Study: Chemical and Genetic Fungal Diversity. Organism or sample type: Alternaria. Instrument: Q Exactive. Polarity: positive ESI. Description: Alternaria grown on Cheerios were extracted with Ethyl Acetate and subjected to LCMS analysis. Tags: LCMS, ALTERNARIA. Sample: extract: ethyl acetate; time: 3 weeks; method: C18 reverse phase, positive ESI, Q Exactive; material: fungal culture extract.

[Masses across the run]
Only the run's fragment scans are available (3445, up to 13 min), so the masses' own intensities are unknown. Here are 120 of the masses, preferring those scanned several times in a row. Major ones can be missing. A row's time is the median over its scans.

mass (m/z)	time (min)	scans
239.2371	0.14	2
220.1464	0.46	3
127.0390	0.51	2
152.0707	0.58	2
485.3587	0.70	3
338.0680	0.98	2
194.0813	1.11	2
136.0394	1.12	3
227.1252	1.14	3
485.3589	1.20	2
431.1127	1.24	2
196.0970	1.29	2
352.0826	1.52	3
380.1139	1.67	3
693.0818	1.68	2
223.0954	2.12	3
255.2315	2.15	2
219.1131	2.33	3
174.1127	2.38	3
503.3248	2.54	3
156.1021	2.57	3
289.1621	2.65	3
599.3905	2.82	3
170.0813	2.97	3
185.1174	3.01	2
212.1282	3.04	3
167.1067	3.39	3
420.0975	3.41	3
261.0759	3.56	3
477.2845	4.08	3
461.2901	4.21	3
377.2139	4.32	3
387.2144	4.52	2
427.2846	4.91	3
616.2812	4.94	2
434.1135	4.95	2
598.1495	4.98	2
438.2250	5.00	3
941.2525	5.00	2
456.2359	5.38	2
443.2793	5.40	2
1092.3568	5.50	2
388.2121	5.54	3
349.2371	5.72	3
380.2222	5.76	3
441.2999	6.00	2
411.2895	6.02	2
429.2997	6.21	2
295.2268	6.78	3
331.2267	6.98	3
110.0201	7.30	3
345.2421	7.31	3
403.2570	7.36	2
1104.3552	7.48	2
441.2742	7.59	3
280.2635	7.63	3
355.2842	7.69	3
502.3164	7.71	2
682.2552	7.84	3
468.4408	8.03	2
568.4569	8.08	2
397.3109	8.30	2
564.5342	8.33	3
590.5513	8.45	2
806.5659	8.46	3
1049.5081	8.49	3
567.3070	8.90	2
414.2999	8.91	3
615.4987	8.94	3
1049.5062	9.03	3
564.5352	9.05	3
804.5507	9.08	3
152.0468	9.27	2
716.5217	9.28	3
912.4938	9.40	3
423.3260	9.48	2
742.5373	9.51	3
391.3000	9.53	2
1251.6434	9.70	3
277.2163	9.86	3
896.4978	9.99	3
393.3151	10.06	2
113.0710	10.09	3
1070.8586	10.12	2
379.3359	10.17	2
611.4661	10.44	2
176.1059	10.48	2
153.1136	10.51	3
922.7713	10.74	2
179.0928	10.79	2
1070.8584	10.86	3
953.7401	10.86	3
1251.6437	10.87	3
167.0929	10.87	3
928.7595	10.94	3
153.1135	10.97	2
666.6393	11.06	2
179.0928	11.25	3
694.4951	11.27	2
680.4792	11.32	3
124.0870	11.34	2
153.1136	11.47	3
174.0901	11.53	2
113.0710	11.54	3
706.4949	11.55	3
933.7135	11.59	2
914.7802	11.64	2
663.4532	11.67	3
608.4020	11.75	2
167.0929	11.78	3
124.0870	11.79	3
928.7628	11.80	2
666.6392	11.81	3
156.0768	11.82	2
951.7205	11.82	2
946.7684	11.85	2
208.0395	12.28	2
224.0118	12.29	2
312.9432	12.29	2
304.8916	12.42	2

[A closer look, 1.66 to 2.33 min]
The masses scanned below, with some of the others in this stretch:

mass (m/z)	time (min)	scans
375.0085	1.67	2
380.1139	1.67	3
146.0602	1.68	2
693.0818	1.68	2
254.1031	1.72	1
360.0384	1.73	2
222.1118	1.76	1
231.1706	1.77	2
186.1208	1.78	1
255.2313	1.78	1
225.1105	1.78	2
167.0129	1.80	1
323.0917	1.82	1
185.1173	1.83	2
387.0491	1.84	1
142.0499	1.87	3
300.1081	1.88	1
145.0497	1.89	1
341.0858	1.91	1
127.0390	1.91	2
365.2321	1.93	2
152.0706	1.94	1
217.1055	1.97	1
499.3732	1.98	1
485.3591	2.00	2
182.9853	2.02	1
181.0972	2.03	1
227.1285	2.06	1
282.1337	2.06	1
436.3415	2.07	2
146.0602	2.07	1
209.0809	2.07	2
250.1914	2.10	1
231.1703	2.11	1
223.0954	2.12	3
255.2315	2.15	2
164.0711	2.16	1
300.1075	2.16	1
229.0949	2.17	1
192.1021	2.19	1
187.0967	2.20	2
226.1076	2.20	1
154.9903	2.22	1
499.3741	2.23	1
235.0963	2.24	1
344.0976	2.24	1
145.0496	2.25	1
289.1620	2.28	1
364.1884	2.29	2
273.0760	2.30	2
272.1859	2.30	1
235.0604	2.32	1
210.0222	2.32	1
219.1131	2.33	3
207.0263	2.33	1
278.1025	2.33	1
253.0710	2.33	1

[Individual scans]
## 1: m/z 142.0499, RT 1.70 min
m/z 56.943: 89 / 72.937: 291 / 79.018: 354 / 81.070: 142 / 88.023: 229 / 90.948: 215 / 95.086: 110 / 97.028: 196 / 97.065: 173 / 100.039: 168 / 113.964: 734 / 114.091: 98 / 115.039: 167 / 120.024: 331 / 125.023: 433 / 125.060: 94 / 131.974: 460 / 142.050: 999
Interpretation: The ion is C6H8NO3+. A better scan would help confirm this.

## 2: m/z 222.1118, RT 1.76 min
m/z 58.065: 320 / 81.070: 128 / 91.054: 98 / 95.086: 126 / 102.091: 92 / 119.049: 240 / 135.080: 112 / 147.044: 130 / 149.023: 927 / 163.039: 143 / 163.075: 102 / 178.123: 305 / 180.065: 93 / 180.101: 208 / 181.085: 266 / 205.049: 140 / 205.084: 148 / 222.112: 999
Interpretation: The ion is C12H16NO3+.
Peak formulas, by exact mass:
m/z 81.070 C6H9+
m/z 91.054 C7H7+
m/z 95.086 C7H11+
m/z 119.049 C8H7O+
m/z 135.080 C9H11O+ (loss of C3H5NO2)
m/z 147.044 C9H7O2+ (loss of C3H9NO)
m/z 149.023 C8H5O3+ (loss of C4H11N)
m/z 163.039 C9H7O3+ (loss of C3H9N)
m/z 163.075 C10H11O2+ (loss of C2H5NO)
m/z 178.123 C11H16NO+ (loss of CO2)
m/z 180.065 C9H10NO3+ (loss of C3H6)
m/z 180.101 C10H14NO2+ (loss of C2H2O)
m/z 181.085 C10H13O3+ (loss of C2H3N)
m/z 222.112 precursor

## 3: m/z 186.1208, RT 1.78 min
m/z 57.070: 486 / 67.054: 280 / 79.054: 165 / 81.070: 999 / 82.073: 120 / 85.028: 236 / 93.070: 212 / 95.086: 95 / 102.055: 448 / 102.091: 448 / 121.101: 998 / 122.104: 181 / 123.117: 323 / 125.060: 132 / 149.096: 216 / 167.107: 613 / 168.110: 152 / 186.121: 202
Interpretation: Ion C10H17O3+, likely [M+H]+ of C10H16O3; structure open. What was isolated is the M+1 isotope of that ion.

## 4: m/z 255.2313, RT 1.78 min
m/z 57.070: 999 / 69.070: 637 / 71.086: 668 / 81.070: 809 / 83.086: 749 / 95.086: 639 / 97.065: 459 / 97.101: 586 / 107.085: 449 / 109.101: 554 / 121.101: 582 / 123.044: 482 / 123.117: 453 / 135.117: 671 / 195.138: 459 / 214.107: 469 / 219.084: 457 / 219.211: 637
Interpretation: The ion is C16H31O2+. Likely class: Fatty Acyls.
Peak formulas, by exact mass:
m/z 57.070 C4H9+
m/z 69.070 C5H9+
m/z 71.086 C5H11+
m/z 81.070 C6H9+
m/z 83.086 C6H11+
m/z 95.086 C7H11+
m/z 97.065 C6H9O+
m/z 97.101 C7H13+
m/z 107.085 C8H11+
m/z 109.101 C8H13+
m/z 121.101 C9H13+
m/z 123.117 C9H15+
m/z 135.117 C10H15+
m/z 219.211 C16H27+ (loss of 2 H2O)

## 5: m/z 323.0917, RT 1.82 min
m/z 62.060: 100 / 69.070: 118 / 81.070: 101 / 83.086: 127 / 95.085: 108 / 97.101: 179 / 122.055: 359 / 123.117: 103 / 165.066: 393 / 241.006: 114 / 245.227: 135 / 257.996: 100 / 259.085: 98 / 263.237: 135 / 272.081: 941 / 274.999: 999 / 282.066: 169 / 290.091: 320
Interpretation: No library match. No confident formula. Small ions: 97.101 C7H13+, 95.085 C7H11+, 83.086 C6H11+, 81.070 C6H9+, 69.070 C5H9+, 62.060 C2H8NO+.

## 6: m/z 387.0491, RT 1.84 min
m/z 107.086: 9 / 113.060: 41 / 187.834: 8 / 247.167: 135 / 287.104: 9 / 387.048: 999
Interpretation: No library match. No confident formula. Small ions: 113.060 C6H9O2+, 107.086 C8H11+.

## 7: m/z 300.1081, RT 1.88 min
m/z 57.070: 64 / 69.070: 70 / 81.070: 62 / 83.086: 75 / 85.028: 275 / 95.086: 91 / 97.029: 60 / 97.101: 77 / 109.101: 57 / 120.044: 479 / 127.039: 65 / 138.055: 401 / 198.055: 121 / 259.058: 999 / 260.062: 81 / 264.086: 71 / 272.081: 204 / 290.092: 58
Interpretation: Ion C13H18NO7+, likely [M+H]+ of C13H17NO7; structure open.
Peak formulas, by exact mass:
m/z 57.070 C4H9+
m/z 69.070 C5H9+
m/z 81.070 C6H9+
m/z 83.086 C6H11+
m/z 85.028 C4H5O2+
m/z 95.086 C7H11+
m/z 97.029 C5H5O2+
m/z 97.101 C7H13+
m/z 109.101 C8H13+
m/z 120.044 C7H6NO+
m/z 127.039 C6H7O3+
m/z 138.055 C7H8NO2+
m/z 198.055 C12H8NO2+
m/z 264.086 C13H14NO5+ (loss of 2 H2O)
Candidates for C13H17NO7 [M+H]+, with the chance of each:
O=C(O)c1ccccc1NC1OC(CO)C(O)C(O)C1O (0.13)
anthraniloyl-O-glucose, Nc1ccccc1C(=O)OC1OC(CO)C(O)C(O)C1O (0.13)
not listed (0.74)

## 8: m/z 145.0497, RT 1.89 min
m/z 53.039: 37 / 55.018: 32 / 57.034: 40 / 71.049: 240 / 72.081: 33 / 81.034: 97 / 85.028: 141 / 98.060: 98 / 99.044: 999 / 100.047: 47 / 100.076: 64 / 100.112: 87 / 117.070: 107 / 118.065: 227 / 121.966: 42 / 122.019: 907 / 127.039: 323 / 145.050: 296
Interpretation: The ion is C6H9O4+.
Peak formulas, by exact mass:
m/z 57.034 C3H5O+ (loss of C3H4O3)
m/z 71.049 C4H7O+ (loss of C2H2O3)
m/z 81.034 C5H5O+ (loss of CH2O2 + H2O)
m/z 85.028 C4H5O2+ (loss of C2H4O2)
m/z 99.044 C5H7O2+ (loss of CH2O2)
m/z 127.039 C6H7O3+ (loss of H2O)
m/z 145.050 precursor

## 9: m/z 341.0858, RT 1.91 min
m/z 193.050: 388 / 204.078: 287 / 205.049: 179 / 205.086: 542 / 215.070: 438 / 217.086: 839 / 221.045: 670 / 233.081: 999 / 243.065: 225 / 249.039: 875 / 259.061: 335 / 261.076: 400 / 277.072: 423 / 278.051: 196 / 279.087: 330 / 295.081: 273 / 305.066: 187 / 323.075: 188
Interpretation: Ion C15H17O9+, likely [M+H]+ of C15H16O9; structure open.
Peak formulas, by exact mass:
m/z 193.050 C10H9O4+
m/z 204.078 C12H12O3+•
m/z 205.049 C11H9O4+
m/z 205.086 C12H13O3+
m/z 215.070 C13H11O3+
m/z 217.086 C13H13O3+
m/z 221.045 C11H9O5+
m/z 233.081 C13H13O4+
m/z 243.065 C14H11O4+
m/z 249.039 C12H9O6+ (loss of C3H8O3)
m/z 259.061 C14H11O5+
m/z 261.076 C14H13O5+ (loss of CH4O4)
m/z 277.072 C14H13O6+ (loss of CH2O2 + H2O)
m/z 279.087 C14H15O6+ (loss of CH2O3)
m/z 295.081 C14H15O7+ (loss of CH2O2)
m/z 305.066 C15H13O7+ (loss of 2 H2O)
m/z 323.075 C15H15O8+ (loss of H2O)

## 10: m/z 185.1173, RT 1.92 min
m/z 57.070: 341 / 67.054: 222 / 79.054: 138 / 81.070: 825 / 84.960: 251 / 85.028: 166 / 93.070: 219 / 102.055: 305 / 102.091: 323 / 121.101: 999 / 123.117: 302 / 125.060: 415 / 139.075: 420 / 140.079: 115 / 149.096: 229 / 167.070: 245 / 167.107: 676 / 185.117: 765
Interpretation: Ion C10H17O3+, likely [M+H]+ of C10H16O3; structure open.
Peak formulas, by exact mass:
m/z 57.070 C4H9+
m/z 67.054 C5H7+
m/z 79.054 C6H7+
m/z 81.070 C6H9+
m/z 85.028 C4H5O2+
m/z 93.070 C7H9+ (loss of C3H8O3)
m/z 121.101 C9H13+ (loss of CH2O2 + H2O)
m/z 123.117 C9H15+ (loss of CH2O3)
m/z 125.060 C7H9O2+ (loss of C3H8O)
m/z 139.075 C8H11O2+ (loss of C2H6O)
m/z 149.096 C10H13O+ (loss of 2 H2O)
m/z 167.107 C10H15O2+ (loss of H2O)
m/z 185.117 precursor

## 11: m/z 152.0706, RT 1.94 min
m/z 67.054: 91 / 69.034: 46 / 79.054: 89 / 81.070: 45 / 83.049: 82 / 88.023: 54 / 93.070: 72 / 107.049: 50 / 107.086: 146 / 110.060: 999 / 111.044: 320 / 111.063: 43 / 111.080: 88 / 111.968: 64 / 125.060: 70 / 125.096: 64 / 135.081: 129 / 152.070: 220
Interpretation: The ion is C8H10NO2+.
Peak formulas, by exact mass:
m/z 67.054 C5H7+ (loss of C3H3NO2)
m/z 69.034 C4H5O+ (loss of C4H5NO)
m/z 79.054 C6H7+ (loss of C2H3NO2)
m/z 81.070 C6H9+ (loss of C2HNO2)
m/z 83.049 C5H7O+ (loss of C3H3NO)
m/z 93.070 C7H9+ (loss of CHNO2)
m/z 107.049 C7H7O+ (loss of CH3NO)
m/z 110.060 C6H8NO+ (loss of C2H2O)
m/z 111.044 C6H7O2+ (loss of C2H3N)
m/z 125.060 C7H9O2+ (loss of HCN)
m/z 152.070 precursor

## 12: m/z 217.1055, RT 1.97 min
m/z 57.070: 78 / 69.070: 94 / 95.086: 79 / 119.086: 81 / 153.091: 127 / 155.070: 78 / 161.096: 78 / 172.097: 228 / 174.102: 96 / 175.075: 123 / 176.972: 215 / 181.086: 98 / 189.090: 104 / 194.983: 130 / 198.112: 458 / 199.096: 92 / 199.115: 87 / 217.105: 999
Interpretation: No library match. No confident formula. Neutral losses: H2O to 199.096. Small ions: 172.097 C8H14NO3+, 155.070 C8H11O3+, 119.086 C9H11+, 95.086 C7H11+, 69.070 C5H9+, 57.070 C4H9+.

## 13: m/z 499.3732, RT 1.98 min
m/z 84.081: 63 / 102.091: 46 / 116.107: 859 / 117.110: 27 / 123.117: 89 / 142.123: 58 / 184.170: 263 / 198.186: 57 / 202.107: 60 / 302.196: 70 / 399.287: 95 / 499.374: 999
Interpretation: Best ion formula, uncertain: C27H51N2O6+.
Peak formulas, by exact mass:
m/z 84.081 C5H10N+
m/z 102.091 C5H12NO+
m/z 116.107 C6H14NO+
m/z 123.117 C9H15+
m/z 142.123 C8H16NO+
m/z 184.170 C11H22NO+
m/z 198.186 C12H24NO+
m/z 202.107 C9H16NO4+
m/z 302.196 C15H28NO5+
m/z 499.374 precursor
Candidates for C27H50N2O6 [M+H]+, with the chance of each:
CCCON1C(C(C)C)CC(OC(=O)CC(=O)OC2CC(C(C)C)N(OC)C(C)(C)C2)CC1(C)C (0.12)
CCCON1C(C)(C)CC(OC(=O)CC(=O)OC2CC(C)(C)N(OCCC)C(C)(C)C2)CC1(C)C (0.08)
CC1(C)CC(OC(=O)CCCC(=O)OC2CC(C)(C)N(CCO)C(C)(C)C2)CC(C)(C)N1CCO (in silico) (0.03)
not listed (0.77)

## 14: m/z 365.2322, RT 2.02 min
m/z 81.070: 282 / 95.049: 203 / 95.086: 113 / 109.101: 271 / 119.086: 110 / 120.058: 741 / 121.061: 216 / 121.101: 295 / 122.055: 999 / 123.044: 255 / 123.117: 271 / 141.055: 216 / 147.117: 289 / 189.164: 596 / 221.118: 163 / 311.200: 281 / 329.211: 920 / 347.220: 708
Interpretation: Ion C21H33O5+, likely [M+H]+ of C21H32O5; structure open.
Peak formulas, by exact mass:
m/z 81.070 C6H9+
m/z 95.049 C6H7O+
m/z 95.086 C7H11+
m/z 109.101 C8H13+
m/z 119.086 C9H11+
m/z 120.058 C8H8O+•
m/z 121.101 C9H13+
m/z 123.044 C7H7O2+
m/z 123.117 C9H15+
m/z 141.055 C7H9O3+
m/z 147.117 C11H15+
m/z 189.164 C14H21+
m/z 221.118 C13H17O3+
m/z 311.200 C21H27O2+ (loss of 3 H2O)
m/z 329.211 C21H29O3+ (loss of 2 H2O)

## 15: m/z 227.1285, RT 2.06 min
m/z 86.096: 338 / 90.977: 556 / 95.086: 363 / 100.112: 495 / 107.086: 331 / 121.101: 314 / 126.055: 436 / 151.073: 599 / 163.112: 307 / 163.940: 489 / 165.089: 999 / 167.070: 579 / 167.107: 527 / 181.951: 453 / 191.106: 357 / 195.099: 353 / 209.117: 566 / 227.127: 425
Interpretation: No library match. No confident formula. Neutral losses: H2O to 209.117, C2H4O2 to 167.107, CH2O2 + H2O to 163.112, C5H8O4 to 95.086. Small ions: 163.112 C11H15O+, 121.101 C9H13+, 107.086 C8H11+, 95.086 C7H11+, 86.096 C5H12N+.

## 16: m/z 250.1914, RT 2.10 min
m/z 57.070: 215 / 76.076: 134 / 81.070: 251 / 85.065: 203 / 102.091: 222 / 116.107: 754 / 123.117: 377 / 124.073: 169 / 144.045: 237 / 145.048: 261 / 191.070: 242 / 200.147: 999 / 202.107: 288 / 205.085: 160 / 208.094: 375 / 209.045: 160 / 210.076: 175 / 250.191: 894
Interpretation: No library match. No confident formula. Small ions: 123.117 C9H15+, 116.107 C6H14NO+, 102.091 C5H12NO+, 85.065 C5H9O+, 81.070 C6H9+, 76.076 C3H10NO+, 57.070 C4H9+.

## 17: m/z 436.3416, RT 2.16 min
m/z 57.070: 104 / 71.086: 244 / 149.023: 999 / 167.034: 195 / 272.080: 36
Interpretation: Ion C26H46NO4+, likely [M+NH4]+ of C26H42O4; structure open. Likely class: Benzene and substituted derivatives.
Peak formulas, by exact mass:
m/z 57.070 C4H9+
m/z 71.086 C5H11+
m/z 149.023 C8H5O3+
m/z 167.034 C8H7O4+
Candidates for C26H42O4 [M+NH4]+, with the chance of each:
Dinonyl phthalate, CCCCCCCCCOC(=O)c1ccccc1C(=O)OCCCCCCCCC (0.11)
Octyl decyl phthalate, CCCCCCCCCCOC(=O)c1ccccc1C(=O)OCCCCCCCC (0.05)
1-O-heptyl 2-O-undecyl benzene-1,2-dicarboxylate, CCCCCCCCCCCOC(=O)c1ccccc1C(=O)OCCCCCCC (0.04)
bis(2-ethylheptyl) benzene-1,2-dicarboxylate, CCCCCC(CC)COC(=O)c1ccccc1C(=O)OCC(CC)CCCCC (0.03)
not listed (0.77)

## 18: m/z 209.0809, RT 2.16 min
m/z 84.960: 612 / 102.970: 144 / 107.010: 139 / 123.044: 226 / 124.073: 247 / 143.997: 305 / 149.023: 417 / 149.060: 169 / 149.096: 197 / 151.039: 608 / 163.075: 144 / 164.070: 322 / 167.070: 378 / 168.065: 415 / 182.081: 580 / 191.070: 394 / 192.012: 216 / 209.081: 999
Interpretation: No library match. No confident formula. Neutral losses: H2O to 191.070, C2H2O to 167.070, CH2O2 to 163.075, C2H4O2 to 149.060. Small ions: 168.065 C8H10NO3+, 149.096 C10H13O+, 123.044 C7H7O2+.

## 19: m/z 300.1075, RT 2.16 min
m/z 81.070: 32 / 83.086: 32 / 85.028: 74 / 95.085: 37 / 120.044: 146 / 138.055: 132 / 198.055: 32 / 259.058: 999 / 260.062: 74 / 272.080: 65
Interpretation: Ion C13H18NO7+, likely [M+H]+ of C13H17NO7; structure open. Some main peaks are unassigned, so the spectrum may be mixed.

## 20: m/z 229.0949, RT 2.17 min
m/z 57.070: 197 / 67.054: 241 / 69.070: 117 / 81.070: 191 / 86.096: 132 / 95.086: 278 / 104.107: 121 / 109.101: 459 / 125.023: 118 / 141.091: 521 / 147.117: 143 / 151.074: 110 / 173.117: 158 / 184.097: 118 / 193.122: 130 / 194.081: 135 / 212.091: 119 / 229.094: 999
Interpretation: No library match. No confident formula. Small ions: 109.101 C8H13+, 104.107 C5H14NO+, 95.086 C7H11+, 86.096 C5H12N+, 81.070 C6H9+, 69.070 C5H9+, 67.054 C5H7+, 57.070 C4H9+.

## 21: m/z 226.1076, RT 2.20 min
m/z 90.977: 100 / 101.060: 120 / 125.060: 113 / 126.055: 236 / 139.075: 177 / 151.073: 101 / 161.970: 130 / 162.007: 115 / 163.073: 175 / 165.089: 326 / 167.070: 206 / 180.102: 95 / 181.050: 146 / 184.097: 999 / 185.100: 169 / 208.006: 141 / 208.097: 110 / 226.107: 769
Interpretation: Ion C11H16NO4+, likely [M+H]+ of C11H15NO4; structure open.
Peak formulas, by exact mass:
m/z 101.060 C5H9O2+
m/z 125.060 C7H9O2+
m/z 126.055 C6H8NO2+
m/z 139.075 C8H11O2+ (loss of C3H5NO2)
m/z 167.070 C9H11O3+ (loss of C2H5NO)
m/z 180.102 C10H14NO2+ (loss of CH2O2)
m/z 181.050 C9H9O4+ (loss of C2H7N)
m/z 184.097 C9H14NO3+ (loss of C2H2O)
m/z 208.097 C11H14NO3+ (loss of H2O)
m/z 226.107 precursor

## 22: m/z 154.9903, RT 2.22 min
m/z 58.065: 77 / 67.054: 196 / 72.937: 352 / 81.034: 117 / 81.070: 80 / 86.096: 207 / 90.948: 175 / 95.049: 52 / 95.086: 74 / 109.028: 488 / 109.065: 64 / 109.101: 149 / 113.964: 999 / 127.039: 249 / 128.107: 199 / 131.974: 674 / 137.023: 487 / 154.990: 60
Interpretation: Probably not a sample metabolite as such: iron adduct ion, FeC4H7N2O+.

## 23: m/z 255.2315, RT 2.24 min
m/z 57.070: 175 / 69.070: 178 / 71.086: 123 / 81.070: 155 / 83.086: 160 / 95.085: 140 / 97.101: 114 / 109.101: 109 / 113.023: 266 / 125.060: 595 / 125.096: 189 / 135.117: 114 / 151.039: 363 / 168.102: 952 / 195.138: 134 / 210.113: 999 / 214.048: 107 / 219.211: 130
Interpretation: The ion is C16H31O2+. Some main peaks are unassigned, so the spectrum may be mixed.

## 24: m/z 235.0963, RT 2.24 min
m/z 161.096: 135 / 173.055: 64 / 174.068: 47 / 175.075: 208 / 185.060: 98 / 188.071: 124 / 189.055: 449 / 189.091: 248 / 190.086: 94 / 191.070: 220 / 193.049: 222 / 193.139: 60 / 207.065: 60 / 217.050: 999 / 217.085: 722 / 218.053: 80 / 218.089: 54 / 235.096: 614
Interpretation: Ion C13H15O4+, likely [M+H]+ of C13H14O4; structure open.

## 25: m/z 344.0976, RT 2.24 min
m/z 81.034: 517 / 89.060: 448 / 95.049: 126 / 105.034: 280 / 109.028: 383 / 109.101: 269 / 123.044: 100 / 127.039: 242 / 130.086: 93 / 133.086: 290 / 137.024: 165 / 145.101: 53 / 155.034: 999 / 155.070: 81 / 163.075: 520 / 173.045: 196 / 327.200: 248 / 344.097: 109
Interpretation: Best ion formula, uncertain: C14H18NO9+. A better scan would help confirm this.
Peak formulas, by exact mass:
m/z 81.034 C5H5O+
m/z 89.060 C4H9O2+
m/z 95.049 C6H7O+
m/z 105.034 C7H5O+
m/z 109.028 C6H5O2+
m/z 109.101 C8H13+
m/z 123.044 C7H7O2+
m/z 127.039 C6H7O3+
m/z 133.086 C6H13O3+
m/z 137.024 C7H5O3+
m/z 145.101 C11H13+
m/z 155.034 C7H7O4+
m/z 155.070 C8H11O3+
m/z 163.075 C10H11O2+
m/z 173.045 C7H9O5+
m/z 344.097 precursor

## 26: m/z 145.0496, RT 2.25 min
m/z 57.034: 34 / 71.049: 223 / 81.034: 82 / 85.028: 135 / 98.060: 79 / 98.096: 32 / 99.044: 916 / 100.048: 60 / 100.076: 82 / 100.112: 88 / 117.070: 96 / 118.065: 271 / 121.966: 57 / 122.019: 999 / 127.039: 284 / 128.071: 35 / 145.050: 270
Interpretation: The ion is C6H9O4+.
Peak formulas, by exact mass:
m/z 71.049 C4H7O+ (loss of C2H2O3)
m/z 81.034 C5H5O+ (loss of CH2O2 + H2O)
m/z 85.028 C4H5O2+ (loss of C2H4O2)
m/z 99.044 C5H7O2+ (loss of CH2O2)
m/z 127.039 C6H7O3+ (loss of H2O)
m/z 145.050 precursor

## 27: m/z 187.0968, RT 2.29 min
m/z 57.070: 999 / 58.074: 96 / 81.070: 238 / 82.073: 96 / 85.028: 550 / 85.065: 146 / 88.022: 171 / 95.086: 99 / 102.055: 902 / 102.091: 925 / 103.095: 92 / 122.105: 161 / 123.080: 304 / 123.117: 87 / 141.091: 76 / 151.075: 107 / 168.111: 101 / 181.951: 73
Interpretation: Best ion formula, uncertain: C9H15O4+.
Peak formulas, by exact mass:
m/z 57.070 C4H9+
m/z 81.070 C6H9+
m/z 85.028 C4H5O2+
m/z 85.065 C5H9O+
m/z 95.086 C7H11+ (loss of C2H4O4)
m/z 123.080 C8H11O+ (loss of CH2O2 + H2O)
m/z 141.091 C8H13O2+ (loss of CH2O2)
m/z 151.075 C9H11O2+ (loss of 2 H2O)

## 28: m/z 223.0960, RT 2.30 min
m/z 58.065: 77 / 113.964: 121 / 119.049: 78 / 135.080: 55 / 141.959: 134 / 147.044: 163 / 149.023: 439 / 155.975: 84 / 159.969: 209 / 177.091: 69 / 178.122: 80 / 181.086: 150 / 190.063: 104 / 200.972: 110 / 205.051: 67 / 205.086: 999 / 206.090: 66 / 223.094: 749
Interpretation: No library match. Ranked ion formulas (unconfirmed): C12H15O4+ 0.92. Top candidate: [M+H]+ of C12H14O4. If C12H15O4+: fragment formulas: 205.086 C12H13O3+, 181.086 C10H13O3+, 177.091 C11H13O2+, 149.023 C8H5O3+, 147.044 C9H7O2+, 135.080 C9H11O+, 119.049 C8H7O+. Neutral losses: H2O to 205.086, C2H2O to 181.086.

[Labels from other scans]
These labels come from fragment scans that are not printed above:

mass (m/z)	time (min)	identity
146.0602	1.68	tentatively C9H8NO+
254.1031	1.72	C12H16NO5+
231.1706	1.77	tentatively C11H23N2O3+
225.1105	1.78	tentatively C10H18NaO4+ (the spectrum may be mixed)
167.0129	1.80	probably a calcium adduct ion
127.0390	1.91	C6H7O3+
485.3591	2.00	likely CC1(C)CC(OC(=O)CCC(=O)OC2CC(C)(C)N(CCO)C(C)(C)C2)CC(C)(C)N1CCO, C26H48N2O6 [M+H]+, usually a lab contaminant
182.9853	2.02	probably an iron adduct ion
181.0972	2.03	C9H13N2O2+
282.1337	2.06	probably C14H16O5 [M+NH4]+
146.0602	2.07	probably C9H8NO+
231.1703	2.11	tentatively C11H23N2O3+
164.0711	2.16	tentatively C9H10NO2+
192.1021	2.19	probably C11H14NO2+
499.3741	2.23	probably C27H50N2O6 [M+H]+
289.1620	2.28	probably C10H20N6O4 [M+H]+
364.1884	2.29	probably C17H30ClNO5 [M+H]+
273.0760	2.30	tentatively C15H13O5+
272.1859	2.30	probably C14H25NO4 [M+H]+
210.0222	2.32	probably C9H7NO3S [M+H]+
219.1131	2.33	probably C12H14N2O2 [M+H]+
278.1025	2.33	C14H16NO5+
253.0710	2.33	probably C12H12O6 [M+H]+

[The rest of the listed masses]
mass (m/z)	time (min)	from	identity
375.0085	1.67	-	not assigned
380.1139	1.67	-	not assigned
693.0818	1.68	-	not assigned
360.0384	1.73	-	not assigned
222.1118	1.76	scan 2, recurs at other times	C12H16NO3+ (perhaps background, or a peak's tail)
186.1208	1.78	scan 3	perhaps an isotope peak of C10H17O3+
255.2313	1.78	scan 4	C16H31O2+
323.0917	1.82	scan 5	not assigned
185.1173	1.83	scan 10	probably C10H16O3 [M+H]+
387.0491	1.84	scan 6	not assigned
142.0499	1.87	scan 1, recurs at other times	probably C6H8NO3+ (perhaps background, or a peak's tail)
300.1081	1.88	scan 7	probably C13H17NO7 [M+H]+
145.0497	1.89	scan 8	C6H9O4+
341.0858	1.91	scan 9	probably C15H16O9 [M+H]+
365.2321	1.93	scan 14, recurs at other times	probably C21H32O5 [M+H]+ (perhaps background, or a peak's tail)
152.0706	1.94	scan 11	C8H10NO2+
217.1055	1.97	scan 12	not assigned
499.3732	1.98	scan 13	tentatively C27H51N2O6+
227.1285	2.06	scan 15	not assigned
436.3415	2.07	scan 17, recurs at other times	probably C26H42O4 [M+NH4]+ (perhaps background, or a peak's tail)
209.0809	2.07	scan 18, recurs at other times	not assigned (perhaps background, or a peak's tail)
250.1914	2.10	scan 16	not assigned
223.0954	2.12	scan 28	not assigned
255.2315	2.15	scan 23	probably C16H31O2+ (the spectrum may be mixed)
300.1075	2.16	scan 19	probably C13H17NO7 [M+H]+ (the spectrum may be mixed)
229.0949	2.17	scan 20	not assigned
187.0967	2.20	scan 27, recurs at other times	tentatively C9H15O4+ (perhaps background, or a peak's tail)
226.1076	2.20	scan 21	probably C11H15NO4 [M+H]+
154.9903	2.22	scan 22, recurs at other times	probably an iron adduct ion (perhaps background, or a peak's tail)
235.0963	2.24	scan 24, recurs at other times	probably C13H14O4 [M+H]+ (perhaps background, or a peak's tail)
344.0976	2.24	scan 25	tentatively C14H18NO9+
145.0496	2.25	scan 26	C6H9O4+
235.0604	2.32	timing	probably [M+H-H2O]+ of the molecule that gives 253.0710 (C12H12O6)
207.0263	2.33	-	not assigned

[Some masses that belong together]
- At 2.33 min, 2 masses probably come from one molecule, C12H12O6: 253.0710 [M+H]+ and 235.0604 [M+H-H2O]+.